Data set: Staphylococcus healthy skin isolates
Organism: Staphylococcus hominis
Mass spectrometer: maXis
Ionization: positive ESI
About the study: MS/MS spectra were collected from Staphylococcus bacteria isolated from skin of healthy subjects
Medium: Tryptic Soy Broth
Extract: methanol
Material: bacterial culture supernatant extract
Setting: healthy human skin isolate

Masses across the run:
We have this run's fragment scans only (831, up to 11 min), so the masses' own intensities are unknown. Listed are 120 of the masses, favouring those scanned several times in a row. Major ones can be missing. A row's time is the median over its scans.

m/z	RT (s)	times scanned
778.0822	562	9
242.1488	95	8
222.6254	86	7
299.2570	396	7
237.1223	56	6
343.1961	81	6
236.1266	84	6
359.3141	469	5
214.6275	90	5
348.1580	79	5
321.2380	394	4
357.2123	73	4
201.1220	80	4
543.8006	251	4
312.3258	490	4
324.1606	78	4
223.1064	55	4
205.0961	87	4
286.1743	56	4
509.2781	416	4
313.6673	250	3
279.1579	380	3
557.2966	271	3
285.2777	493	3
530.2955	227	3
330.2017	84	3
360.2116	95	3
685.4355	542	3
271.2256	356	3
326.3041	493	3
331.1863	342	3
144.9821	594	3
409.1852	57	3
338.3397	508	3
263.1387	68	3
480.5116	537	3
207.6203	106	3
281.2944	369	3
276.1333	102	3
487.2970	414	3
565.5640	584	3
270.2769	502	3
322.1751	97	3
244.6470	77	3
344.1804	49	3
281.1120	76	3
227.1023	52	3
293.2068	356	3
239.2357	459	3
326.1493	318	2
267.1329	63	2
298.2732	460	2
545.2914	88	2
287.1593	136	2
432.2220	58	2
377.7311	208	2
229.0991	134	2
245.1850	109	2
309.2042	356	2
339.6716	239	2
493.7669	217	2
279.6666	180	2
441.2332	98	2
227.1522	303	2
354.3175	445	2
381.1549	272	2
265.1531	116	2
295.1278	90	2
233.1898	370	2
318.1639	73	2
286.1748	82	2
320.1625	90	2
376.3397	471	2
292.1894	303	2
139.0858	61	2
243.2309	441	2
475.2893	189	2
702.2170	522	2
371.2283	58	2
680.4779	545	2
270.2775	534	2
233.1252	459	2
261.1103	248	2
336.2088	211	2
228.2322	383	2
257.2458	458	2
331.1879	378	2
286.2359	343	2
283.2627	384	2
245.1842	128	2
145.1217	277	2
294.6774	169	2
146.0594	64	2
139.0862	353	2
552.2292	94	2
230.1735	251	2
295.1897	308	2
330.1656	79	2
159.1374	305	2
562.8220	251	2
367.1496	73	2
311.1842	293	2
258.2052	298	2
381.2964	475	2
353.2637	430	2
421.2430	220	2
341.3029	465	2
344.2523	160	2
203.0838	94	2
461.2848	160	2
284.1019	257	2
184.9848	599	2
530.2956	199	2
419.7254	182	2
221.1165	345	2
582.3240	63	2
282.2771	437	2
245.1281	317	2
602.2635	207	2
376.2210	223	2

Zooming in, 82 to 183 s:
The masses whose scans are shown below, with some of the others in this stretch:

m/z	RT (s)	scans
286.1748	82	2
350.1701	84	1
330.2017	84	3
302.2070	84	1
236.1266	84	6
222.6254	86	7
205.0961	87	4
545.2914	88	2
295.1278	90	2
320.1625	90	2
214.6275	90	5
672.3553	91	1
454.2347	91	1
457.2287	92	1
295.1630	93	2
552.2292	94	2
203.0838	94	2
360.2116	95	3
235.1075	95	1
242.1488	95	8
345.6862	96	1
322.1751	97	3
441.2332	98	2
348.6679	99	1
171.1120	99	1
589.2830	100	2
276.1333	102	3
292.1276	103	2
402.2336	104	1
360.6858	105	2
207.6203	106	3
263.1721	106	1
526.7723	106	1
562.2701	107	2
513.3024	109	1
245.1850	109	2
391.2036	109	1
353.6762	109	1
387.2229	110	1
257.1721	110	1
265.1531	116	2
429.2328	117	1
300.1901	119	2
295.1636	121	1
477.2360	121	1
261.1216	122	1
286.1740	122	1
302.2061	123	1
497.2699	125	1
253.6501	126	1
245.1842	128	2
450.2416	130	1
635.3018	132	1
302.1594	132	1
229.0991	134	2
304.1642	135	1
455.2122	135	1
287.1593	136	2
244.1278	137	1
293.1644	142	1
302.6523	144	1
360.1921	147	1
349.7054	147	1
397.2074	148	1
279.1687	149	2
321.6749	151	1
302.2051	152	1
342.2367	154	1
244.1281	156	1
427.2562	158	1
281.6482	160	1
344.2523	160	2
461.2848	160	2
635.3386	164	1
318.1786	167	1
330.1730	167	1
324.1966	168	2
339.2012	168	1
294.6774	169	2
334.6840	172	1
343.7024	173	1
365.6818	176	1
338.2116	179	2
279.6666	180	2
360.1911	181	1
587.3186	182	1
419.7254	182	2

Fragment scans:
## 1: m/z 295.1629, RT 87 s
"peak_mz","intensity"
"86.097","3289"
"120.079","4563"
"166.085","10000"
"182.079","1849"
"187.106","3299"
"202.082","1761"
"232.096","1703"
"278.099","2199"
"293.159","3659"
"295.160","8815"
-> Small ions: 86.097 C5H12N+.

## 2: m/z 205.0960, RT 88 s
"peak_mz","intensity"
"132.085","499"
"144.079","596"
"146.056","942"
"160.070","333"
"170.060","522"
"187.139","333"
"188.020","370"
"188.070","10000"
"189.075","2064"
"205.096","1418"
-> [M+H]+ of C11H12N2O2, probably Tryptophan, NC(Cc1c[nH]c2ccccc12)C(=O)O. (p = 0.72). Likely class: Indoles and derivatives. A better scan would help confirm this.
Assigned peaks: 144.079: C10H10N+; 170.060: C11H8NO+; 188.070: C11H10NO2+; 205.096: C11H13N2O2+ (precursor)
Chance of each structure for C11H12N2O2 [M+H]+: 0.72 Tryptophan, NC(Cc1c[nH]c2ccccc12)C(=O)O; 0.28 other

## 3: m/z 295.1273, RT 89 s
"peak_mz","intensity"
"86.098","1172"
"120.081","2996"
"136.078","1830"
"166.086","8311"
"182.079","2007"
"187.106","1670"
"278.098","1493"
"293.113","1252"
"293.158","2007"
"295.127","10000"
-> [M+H]+ of C14H18N2O5, probably Glutamylphenylalanine, NC(CCC(=O)NC(Cc1ccccc1)C(=O)O)C(=O)O. (p = 0.78). Likely class: Carboxylic acids and derivatives.
Assigned peaks: 86.098: C5H12N+; 120.081: C8H10N+ phenylalanine immonium; 166.086: C9H12NO2+ (*NC(Cc1ccccc1)C(=O)O); 182.079: C9H12NO3+; 187.106: C8H15N2O3+; 295.127: C14H19N2O5+ (precursor)
Chance of each structure for C14H18N2O5 [M+H]+: 0.78 Glutamylphenylalanine, NC(CCC(=O)NC(Cc1ccccc1)C(=O)O)C(=O)O; 0.22 other

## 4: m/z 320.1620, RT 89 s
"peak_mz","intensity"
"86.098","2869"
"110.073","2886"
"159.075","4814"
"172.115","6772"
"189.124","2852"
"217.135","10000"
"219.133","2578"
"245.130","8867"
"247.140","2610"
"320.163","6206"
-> Best ion formula, uncertain: C13H26N3O4S+. (p = 0.58).
Assigned peaks: 86.098: C5H12N+; 159.075: C6H11N2O3+; 172.115: C9H18NS+; 189.124: C8H17N2O3+; 219.133: C9H19N2O4+; 245.130: C11H21N2O2S+
Chance of each structure for C13H25N3O4S [M+H]+: 0.38 Met-Leu-Gly, CSCCC(N)C(=O)NC(CC(C)C)C(=O)NCC(=O)O; 0.07 Leu-Met-Gly, CSCCC(NC(=O)C(N)CC(C)C)C(=O)NCC(=O)O; 0.03 Met-Ile-Gly, CCC(C)C(NC(=O)C(N)CCSC)C(=O)NCC(=O)O; 0.52 other

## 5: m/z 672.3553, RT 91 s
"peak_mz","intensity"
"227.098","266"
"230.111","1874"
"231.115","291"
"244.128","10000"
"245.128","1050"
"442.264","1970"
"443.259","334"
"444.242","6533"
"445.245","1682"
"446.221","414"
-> Likely formula C29H49N7O11 ([M+H]+, ion C29H50N7O11+). (p = 0.73).
Assigned peaks: 245.128: C14H17N2O2+

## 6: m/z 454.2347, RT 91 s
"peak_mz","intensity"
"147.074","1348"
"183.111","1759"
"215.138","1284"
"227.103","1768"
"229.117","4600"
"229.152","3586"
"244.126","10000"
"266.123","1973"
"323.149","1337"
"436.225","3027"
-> Neutral losses: H2O to 436.225. Small ions: 147.074 C5H11N2O3+. Candidate ion formulas, none certain: C25H32N3O5+ 0.33; C22H36N3O5S+ 0.21.

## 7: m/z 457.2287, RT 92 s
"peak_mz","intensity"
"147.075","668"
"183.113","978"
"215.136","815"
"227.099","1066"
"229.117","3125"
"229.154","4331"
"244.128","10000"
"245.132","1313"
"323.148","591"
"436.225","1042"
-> Likely formula C10H16N2O4 ([2M+H]+, ion C20H33N4O8+). (p = 0.80). Likely class: Carboxylic acids and derivatives. Another ion of the same compound would help confirm this.
Assigned peaks: 147.075: C5H11N2O3+; 183.113: C9H15N2O2+; 227.099: C5H15N4O6+; 229.117: C10H17N2O4+; 229.154: C11H21N2O3+; 244.128: C10H18N3O4+

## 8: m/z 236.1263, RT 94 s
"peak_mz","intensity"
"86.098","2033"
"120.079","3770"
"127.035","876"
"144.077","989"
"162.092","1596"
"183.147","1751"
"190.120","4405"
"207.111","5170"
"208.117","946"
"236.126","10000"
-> Composition C13H18NO3+; not identified further. A better scan would help confirm this.

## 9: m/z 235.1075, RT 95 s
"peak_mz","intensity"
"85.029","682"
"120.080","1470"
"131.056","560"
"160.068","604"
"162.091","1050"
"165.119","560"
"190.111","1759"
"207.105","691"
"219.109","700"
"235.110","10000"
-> Likely formula C12H14N2O3 ([M+H]+, ion C12H15N2O3+). A better scan would help confirm this. (p = 0.74).
Assigned peaks: 85.029: C4H5O2+; 120.080: C8H10N+; 162.091: C10H12NO+; 235.110: C12H15N2O3+ (precursor)

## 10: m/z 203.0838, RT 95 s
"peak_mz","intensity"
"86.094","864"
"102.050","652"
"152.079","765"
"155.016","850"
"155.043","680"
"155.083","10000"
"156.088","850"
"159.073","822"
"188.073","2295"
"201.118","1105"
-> Likely formula C8H14N2O2S ([M+H]+, ion C8H15N2O2S+). A better scan would help confirm this. (p = 0.92).
Assigned peaks: 155.083: C7H11N2O2+

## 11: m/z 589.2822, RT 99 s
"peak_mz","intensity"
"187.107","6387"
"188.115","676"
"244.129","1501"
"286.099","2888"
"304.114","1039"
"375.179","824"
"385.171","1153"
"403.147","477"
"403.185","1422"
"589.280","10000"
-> Best ion formula, uncertain: C24H41N6O11+. (p = 0.75).
Assigned peaks: 187.107: C8H15N2O3+; 188.115: C6H14N5O2+; 244.129: C10H18N3O4+; 403.147: C15H23N4O9+; 589.280: C24H41N6O11+ (precursor)

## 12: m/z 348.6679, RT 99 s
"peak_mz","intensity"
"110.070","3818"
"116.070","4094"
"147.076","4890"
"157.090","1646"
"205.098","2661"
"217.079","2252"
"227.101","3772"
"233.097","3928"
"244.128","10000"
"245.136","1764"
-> Small ions: 116.070 C5H10NO2+.

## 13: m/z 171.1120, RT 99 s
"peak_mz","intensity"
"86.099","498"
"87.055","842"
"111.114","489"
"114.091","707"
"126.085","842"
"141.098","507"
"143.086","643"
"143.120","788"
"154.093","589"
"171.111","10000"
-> Best ion formula, uncertain: C8H15N2O2+.

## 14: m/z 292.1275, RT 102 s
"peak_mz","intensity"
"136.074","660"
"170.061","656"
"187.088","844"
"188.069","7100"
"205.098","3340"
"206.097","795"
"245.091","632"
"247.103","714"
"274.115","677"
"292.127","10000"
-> Best ion formula, uncertain: C14H18N3O4+. A better scan would help confirm this. (p = 0.72).
Assigned peaks: 136.074: C8H10NO+; 170.061: C11H8NO+; 187.088: C11H11N2O+; 188.069: C11H10NO2+; 205.098: C11H13N2O2+; 245.091: C13H13N2O3+; 274.115: C14H16N3O3+; 292.127: C14H18N3O4+ (precursor)
Chance of each structure for C14H17N3O4 [M+H]+: 0.24 NC(CO)C(=O)NC(Cc1c[nH]c2ccccc12)C(=O)O; 0.76 other

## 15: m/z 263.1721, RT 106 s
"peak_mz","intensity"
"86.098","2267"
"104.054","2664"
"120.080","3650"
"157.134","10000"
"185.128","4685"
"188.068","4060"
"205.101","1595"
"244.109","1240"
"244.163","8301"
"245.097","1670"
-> Small ions: 86.098 C5H12N+.

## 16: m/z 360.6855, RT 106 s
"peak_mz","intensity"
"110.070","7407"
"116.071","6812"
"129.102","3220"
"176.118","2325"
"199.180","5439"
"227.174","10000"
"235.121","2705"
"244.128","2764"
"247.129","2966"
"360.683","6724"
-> Small ions: 116.071 C5H10NO2+.

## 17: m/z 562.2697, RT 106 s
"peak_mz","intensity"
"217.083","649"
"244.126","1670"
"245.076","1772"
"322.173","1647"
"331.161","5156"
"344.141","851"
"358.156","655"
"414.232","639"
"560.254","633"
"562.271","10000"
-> Best ion formula, uncertain: C23H40N5O11+. This spectrum alone may not be enough to confirm it. (p = 0.54).
Assigned peaks: 244.126: C5H18N5O6+; 245.076: C9H13N2O6+; 562.271: C23H40N5O11+ (precursor)

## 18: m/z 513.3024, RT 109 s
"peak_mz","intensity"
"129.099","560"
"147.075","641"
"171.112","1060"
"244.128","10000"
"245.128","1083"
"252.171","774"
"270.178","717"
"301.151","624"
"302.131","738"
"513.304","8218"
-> Likely formula C23H40N6O7 ([M+H]+, ion C23H41N6O7+). A better scan would help confirm this. (p = 0.87).
Assigned peaks: 147.075: C5H11N2O3+; 171.112: C8H15N2O2+; 244.128: C10H18N3O4+; 245.128: C14H17N2O2+; 252.171: C13H22N3O2+; 301.151: C12H21N4O5+; 302.131: C12H20N3O6+; 513.304: C23H41N6O7+ (precursor)
Chance of each structure for C23H40N6O7 [M+H]+: 0.13 CC(=O)NC(CCCCN)C(=O)NC(C(=O)N1CCCC1C(=O)NC(CCC(N)=O)C(=O)O)C(C)C (in silico); 0.87 other

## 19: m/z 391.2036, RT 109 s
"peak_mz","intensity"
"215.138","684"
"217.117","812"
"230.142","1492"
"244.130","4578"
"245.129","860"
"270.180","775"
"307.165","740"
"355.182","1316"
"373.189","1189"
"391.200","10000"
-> Neutral losses: 2 H2O to 355.182.

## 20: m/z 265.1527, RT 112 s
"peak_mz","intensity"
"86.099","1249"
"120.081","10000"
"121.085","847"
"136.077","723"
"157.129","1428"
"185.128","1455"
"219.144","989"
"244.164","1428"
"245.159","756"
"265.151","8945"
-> [M+H]+ of C14H20N2O3; probably Phenylalanylvaline, CC(C)C(NC(=O)C(N)Cc1ccccc1)C(=O)O or a near isomer. (p = 0.87). Likely class: Carboxylic acids and derivatives.
Assigned peaks: 120.081: C8H10N+; 185.128: C9H17N2O2+; 265.151: C14H21N2O3+ (precursor)

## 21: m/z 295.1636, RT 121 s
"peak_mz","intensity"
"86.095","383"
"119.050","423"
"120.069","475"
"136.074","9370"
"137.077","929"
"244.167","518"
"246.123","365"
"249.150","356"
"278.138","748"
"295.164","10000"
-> Likely formula C15H22N2O4 ([M+H]+, ion C15H23N2O4+). (p = 0.96). Likely class: Carboxylic acids and derivatives.
Assigned peaks: 86.095: C5H12N+; 119.050: C8H7O+; 136.074: C8H10NO+; 278.138: C15H20NO4+; 295.164: C15H23N2O4+ (precursor)
Chance of each structure for C15H22N2O4 [M+H]+: 0.06 H-Tyr-Ile-OH, CCC(C)C(NC(=O)C(N)Cc1ccc(O)cc1)C(=O)O; 0.05 CCCCC(NC(=O)C(N)Cc1ccc(O)cc1)C(=O)O; 0.05 H-Tyr-Leu-OH, CC(C)CC(NC(=O)C(N)Cc1ccc(O)cc1)C(=O)O; 0.84 other

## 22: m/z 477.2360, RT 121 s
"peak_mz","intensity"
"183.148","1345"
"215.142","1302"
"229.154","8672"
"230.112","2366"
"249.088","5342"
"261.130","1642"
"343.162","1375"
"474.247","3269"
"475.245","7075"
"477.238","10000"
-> Likely formula C20H36N4O7S ([M+H]+, ion C20H37N4O7S+). (p = 0.85). Likely class: Polypeptides. A better scan would help confirm this.
Assigned peaks: 183.148: C10H19N2O+; 215.142: C15H19O+; 229.154: C11H21N2O3+; 230.112: C9H16N3O4+; 477.238: C20H37N4O7S+ (precursor)
Chance of each structure for C20H36N4O7S [M+H]+: 0.07 CCC(C)C(NC(=O)C1CCCN1C(=O)C(CCS(C)=O)NC(=O)C(N)C(C)O)C(=O)O (in silico); 0.03 CC(C)CC(NC(=O)C1CCCN1C(=O)C(CCS(C)=O)NC(=O)C(N)C(C)O)C(=O)O (in silico); 0.90 other

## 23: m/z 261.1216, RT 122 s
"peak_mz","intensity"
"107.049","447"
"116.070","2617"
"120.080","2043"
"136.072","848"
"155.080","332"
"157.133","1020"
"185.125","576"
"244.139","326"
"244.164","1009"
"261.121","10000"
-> [M+H]+ of C14H16N2O3; probably cyclo(tyrosyl-prolyl), O=C1NC(Cc2ccc(O)cc2)C(=O)N2CCCC12 or a near isomer. (p = 0.78). Likely class: Carboxylic acids and derivatives.
Assigned peaks: 107.049: C7H7O+; 116.070: C5H10NO2+; 120.080: C8H10N+; 155.080: C7H11N2O2+; 261.121: C14H17N2O3+ (precursor)

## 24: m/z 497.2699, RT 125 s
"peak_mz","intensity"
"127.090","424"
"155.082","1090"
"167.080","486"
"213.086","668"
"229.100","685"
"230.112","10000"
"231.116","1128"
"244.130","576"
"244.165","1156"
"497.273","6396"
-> Likely formula C22H36N6O7 ([M+H]+, ion C22H37N6O7+). (p = 0.86).
Assigned peaks: 155.082: C7H11N2O2+; 167.080: C8H11N2O2+; 230.112: C9H16N3O4+; 244.130: C10H18N3O4+; 244.165: C11H22N3O3+; 497.273: C22H37N6O7+ (precursor)
Chance of each structure for C22H36N6O7 [M+H]+: 0.16 CCC(C)C(NC(=O)C1CCCN1C(=O)CN)C(=O)N1CCCC1C(=O)NC(CC(N)=O)C(=O)O; 0.05 CCC(C)C(NC(=O)CNC(=O)C1CCCN1)C(=O)N1CCCC1C(=O)NC(CC(N)=O)C(=O)O (in silico); 0.03 CC(NC(=O)C1CCCN1C(=O)C(N)C(C)C)C(=O)N1CCCC1C(=O)NC(CC(N)=O)C(=O)O (in silico); 0.76 other

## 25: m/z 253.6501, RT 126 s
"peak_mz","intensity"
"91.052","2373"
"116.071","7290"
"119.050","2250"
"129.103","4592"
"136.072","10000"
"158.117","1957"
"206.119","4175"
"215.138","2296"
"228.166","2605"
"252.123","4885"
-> No annotation.

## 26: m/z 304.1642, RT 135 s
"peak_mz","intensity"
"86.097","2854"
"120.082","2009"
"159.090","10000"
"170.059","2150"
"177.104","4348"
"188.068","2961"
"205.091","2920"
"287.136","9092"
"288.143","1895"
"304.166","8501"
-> Likely formula C16H21N3O3 ([M+H]+, ion C16H22N3O3+). (p = 0.80). Likely class: Carboxylic acids and derivatives.
Assigned peaks: 86.097: C5H12N+; 120.082: C8H10N+; 159.090: C10H11N2+; 170.059: C11H8NO+; 177.104: C10H13N2O+; 188.068: C11H10NO2+; 287.136: C16H19N2O3+; 304.166: C16H22N3O3+ (precursor)
Chance of each structure for C16H21N3O3 [M+H]+: 0.15 2-(2-aminopentanoylamino)-3-(1H-indol-3-yl)propanoic acid, CCCC(N)C(=O)NC(Cc1c[nH]c2ccccc12)C(=O)O; 0.12 tryptophylvaline, CC(C)C(NC(=O)C(N)Cc1c[nH]c2ccccc12)C(=O)O; 0.10 Val-trp, CC(C)C(N)C(=O)NC(Cc1c[nH]c2ccccc12)C(=O)O; 0.03 COC(=O)C(C)(C)NC(=O)C(N)Cc1c[nH]c2ccccc12 (in silico); 0.60 other

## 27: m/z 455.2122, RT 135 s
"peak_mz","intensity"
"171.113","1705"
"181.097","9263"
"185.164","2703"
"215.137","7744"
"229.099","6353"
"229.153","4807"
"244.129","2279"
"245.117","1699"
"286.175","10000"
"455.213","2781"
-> Likely formula C20H30N4O8 ([M+H]+, ion C20H31N4O8+). A better scan would help confirm this. (p = 0.86).
Assigned peaks: 171.113: C8H15N2O2+; 181.097: C9H13N2O2+; 185.164: C10H21N2O+; 215.137: C10H19N2O3+; 229.153: C11H21N2O3+; 244.129: C10H18N3O4+; 245.117: C15H17O3+; 286.175: C13H24N3O4+; 455.213: C20H31N4O8+ (precursor)
Chance of each structure for C20H30N4O8 [M+H]+: 0.13 CC(C)C(NC(=O)C1CCCN1C(=O)C(CCC(=O)O)NC(=O)C1CCC(=O)N1)C(=O)O (in silico); 0.87 other

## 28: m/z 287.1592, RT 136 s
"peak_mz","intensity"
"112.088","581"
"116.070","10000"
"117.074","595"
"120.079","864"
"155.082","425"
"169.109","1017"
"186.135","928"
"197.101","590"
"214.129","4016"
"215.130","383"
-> Small ions: 116.070 C5H10NO2+. Candidate ion formulas, none certain: C13H23N2O5+ 0.28.

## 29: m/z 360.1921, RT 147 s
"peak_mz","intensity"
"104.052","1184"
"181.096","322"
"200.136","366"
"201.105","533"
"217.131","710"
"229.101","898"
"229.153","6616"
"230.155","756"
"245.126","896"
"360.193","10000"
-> Likely formula C16H29N3O4S ([M+H]+, ion C16H30N3O4S+). (p = 0.92).
Assigned peaks: 104.052: C4H10NS+; 181.096: C9H13N2O2+; 201.105: C9H17N2OS+; 229.101: C10H17N2O2S+; 229.153: C11H21N2O3+; 245.126: C14H17N2O2+; 360.193: C16H30N3O4S+ (precursor)
Chance of each structure for C16H29N3O4S [M+H]+: 0.26 Met-Pro-Ile, CCC(C)C(NC(=O)C1CCCN1C(=O)C(N)CCSC)C(=O)O; 0.21 Met-Pro-Leu, CSCCC(N)C(=O)N1CCCC1C(=O)NC(CC(C)C)C(=O)O; 0.53 other

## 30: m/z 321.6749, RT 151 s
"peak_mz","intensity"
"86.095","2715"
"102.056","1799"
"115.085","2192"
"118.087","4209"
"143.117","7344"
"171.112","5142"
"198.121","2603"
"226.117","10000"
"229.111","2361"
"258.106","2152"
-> Small ions: 118.087 C5H12NO2+, 115.085 C5H11N2O+, 102.056 C4H8NO2+, 86.095 C5H12N+.

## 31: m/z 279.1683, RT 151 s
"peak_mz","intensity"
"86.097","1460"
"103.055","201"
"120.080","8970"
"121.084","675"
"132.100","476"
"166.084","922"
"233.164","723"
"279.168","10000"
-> Tentatively H-Phe-Leu-OH, CC(C)CC(NC(=O)C(N)Cc1ccccc1)C(=O)O or a related isomer (C15H22N2O3, [M+H]+). (p = 0.55). Likely class: Carboxylic acids and derivatives.
Assigned peaks: 86.097: C5H12N+; 120.080: C8H10N+; 132.100: C6H14NO2+; 233.164: C14H21N2O+; 279.168: C15H23N2O3+ (precursor)

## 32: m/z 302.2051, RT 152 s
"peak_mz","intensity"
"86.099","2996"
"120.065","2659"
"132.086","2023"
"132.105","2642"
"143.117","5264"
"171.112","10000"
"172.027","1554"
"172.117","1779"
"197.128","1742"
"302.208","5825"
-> Composition C14H28N3O4+; not identified further. A better scan would help confirm this.

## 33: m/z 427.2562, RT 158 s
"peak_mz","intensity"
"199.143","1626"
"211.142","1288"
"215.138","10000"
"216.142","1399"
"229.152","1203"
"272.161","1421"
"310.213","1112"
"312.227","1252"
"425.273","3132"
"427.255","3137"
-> Best ion formula, uncertain: C20H35N4O6+. (p = 0.63).
Assigned peaks: 199.143: C10H19N2O2+; 215.138: C10H19N2O3+; 229.152: C11H21N2O3+; 272.161: C12H22N3O4+; 310.213: C16H28N3O3+; 312.227: C16H30N3O3+; 427.255: C20H35N4O6+ (precursor)

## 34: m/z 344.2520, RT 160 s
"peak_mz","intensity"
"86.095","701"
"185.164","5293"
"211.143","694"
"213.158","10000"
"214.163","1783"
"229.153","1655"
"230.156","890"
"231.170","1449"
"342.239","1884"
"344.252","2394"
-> Tentatively Ile-Val-Leu, CCC(C)C(N)C(=O)NC(C(=O)NC(CC(C)C)C(=O)O)C(C)C or a related isomer (C17H33N3O4, [M+H]+). (p = 0.50). Likely class: Polypeptides.
Assigned peaks: 86.095: C5H12N+; 185.164: C10H21N2O+; 211.143: C11H19N2O2+; 213.158: C11H21N2O2+; 229.153: C11H21N2O3+; 230.156: C15H20NO+; 231.170: C11H23N2O3+; 344.252: C17H34N3O4+ (precursor)

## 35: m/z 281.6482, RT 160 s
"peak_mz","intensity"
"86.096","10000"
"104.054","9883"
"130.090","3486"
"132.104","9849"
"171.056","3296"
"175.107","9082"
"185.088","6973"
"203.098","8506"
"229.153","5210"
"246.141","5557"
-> Not annotated.

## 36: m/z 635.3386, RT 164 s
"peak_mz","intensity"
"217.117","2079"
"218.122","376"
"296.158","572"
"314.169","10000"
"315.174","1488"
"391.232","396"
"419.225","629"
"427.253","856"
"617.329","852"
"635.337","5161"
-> Likely formula C30H46N6O9 ([M+H]+, ion C30H47N6O9+). (p = 0.73).
Assigned peaks: 617.329: C30H45N6O8+; 635.337: C30H47N6O9+ (precursor)

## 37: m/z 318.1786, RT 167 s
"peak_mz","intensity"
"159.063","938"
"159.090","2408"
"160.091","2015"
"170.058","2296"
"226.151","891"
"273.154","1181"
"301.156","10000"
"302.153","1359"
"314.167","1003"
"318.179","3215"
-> Best ion formula, uncertain: C17H24N3O3+. A better scan would help confirm this. (p = 0.73).
Assigned peaks: 170.058: C11H8NO+; 301.156: C17H21N2O3+; 318.179: C17H24N3O3+ (precursor)
Chance of each structure for C17H23N3O3 [M+H]+: 0.24 tryptophylisoleucine, CCC(C)C(NC(=O)C(N)Cc1c[nH]c2ccccc12)C(=O)O; 0.16 CC(C)CC(NC(=O)C(N)Cc1c[nH]c2ccccc12)C(=O)O; 0.60 other

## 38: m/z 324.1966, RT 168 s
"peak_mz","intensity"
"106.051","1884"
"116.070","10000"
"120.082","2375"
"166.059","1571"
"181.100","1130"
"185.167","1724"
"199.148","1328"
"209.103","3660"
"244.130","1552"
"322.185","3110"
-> Small ions: 116.070 C5H10NO2+.

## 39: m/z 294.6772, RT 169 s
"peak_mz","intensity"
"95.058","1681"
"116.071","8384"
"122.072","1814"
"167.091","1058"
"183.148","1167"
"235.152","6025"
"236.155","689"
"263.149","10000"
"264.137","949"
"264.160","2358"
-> Unassigned.

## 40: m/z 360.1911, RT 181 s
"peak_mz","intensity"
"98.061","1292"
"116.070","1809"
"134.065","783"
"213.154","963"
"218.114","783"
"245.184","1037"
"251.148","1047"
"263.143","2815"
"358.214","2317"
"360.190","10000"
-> Small ions: 116.070 C5H10NO2+.

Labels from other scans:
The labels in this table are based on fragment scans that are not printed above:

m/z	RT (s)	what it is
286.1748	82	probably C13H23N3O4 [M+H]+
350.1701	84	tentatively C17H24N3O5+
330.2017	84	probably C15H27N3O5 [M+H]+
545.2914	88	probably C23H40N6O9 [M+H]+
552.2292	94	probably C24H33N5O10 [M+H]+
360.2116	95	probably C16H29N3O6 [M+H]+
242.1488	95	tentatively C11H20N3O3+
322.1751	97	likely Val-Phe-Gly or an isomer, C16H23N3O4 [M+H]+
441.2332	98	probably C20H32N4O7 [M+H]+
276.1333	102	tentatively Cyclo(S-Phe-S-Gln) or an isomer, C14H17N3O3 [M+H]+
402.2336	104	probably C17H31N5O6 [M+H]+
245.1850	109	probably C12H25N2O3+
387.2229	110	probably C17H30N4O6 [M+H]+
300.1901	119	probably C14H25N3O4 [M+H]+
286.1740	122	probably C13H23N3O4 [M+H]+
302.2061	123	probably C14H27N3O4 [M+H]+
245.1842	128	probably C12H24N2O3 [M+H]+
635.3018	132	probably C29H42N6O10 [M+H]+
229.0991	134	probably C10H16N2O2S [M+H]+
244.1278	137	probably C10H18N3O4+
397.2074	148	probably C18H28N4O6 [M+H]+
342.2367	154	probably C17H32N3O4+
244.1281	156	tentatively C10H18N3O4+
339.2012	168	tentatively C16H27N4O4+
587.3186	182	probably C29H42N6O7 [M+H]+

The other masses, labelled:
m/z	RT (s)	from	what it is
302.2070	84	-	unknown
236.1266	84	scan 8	probably C13H18NO3+
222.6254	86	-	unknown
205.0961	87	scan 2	likely Tryptophan, C11H12N2O2 [M+H]+
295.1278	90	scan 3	likely Glutamylphenylalanine, C14H18N2O5 [M+H]+
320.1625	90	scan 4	tentatively C13H26N3O4S+
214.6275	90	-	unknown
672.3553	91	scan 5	probably C29H49N7O11 [M+H]+
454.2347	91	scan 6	unknown
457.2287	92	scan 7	probably C10H16N2O4 [2M+H]+
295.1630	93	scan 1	unknown
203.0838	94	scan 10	probably C8H14N2O2S [M+H]+
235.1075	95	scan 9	probably C12H14N2O3 [M+H]+
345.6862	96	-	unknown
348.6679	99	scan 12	unknown
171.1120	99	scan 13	tentatively C8H15N2O2+
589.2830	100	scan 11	tentatively C24H41N6O11+
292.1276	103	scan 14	tentatively C14H18N3O4+
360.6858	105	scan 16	unknown
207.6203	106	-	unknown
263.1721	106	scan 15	unknown
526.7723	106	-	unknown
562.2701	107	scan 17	tentatively C23H40N5O11+
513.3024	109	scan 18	probably C23H40N6O7 [M+H]+
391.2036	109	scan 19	unknown
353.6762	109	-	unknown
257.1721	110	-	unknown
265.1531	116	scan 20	likely Phenylalanylvaline or an isomer, C14H20N2O3 [M+H]+
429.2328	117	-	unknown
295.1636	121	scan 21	probably C15H22N2O4 [M+H]+
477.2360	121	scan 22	probably C20H36N4O7S [M+H]+
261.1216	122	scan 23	likely cyclo(tyrosyl-prolyl) or an isomer, C14H16N2O3 [M+H]+
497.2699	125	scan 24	probably C22H36N6O7 [M+H]+
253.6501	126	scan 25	unknown
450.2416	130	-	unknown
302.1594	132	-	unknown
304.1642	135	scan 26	probably C16H21N3O3 [M+H]+
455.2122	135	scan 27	probably C20H30N4O8 [M+H]+
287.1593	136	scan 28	unknown
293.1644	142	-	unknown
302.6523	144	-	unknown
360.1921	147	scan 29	probably C16H29N3O4S [M+H]+
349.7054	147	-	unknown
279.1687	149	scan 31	tentatively H-Phe-Leu-OH or an isomer, C15H22N2O3 [M+H]+
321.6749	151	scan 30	unknown
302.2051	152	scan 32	probably C14H28N3O4+
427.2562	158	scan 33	tentatively C20H35N4O6+
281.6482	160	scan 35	unknown
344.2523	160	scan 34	tentatively Ile-Val-Leu or an isomer, C17H33N3O4 [M+H]+
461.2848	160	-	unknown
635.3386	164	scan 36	probably C30H46N6O9 [M+H]+
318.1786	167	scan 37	tentatively C17H24N3O3+
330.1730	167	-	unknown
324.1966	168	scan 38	unknown
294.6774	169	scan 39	unknown
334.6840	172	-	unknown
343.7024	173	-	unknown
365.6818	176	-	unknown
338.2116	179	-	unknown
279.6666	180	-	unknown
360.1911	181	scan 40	unknown
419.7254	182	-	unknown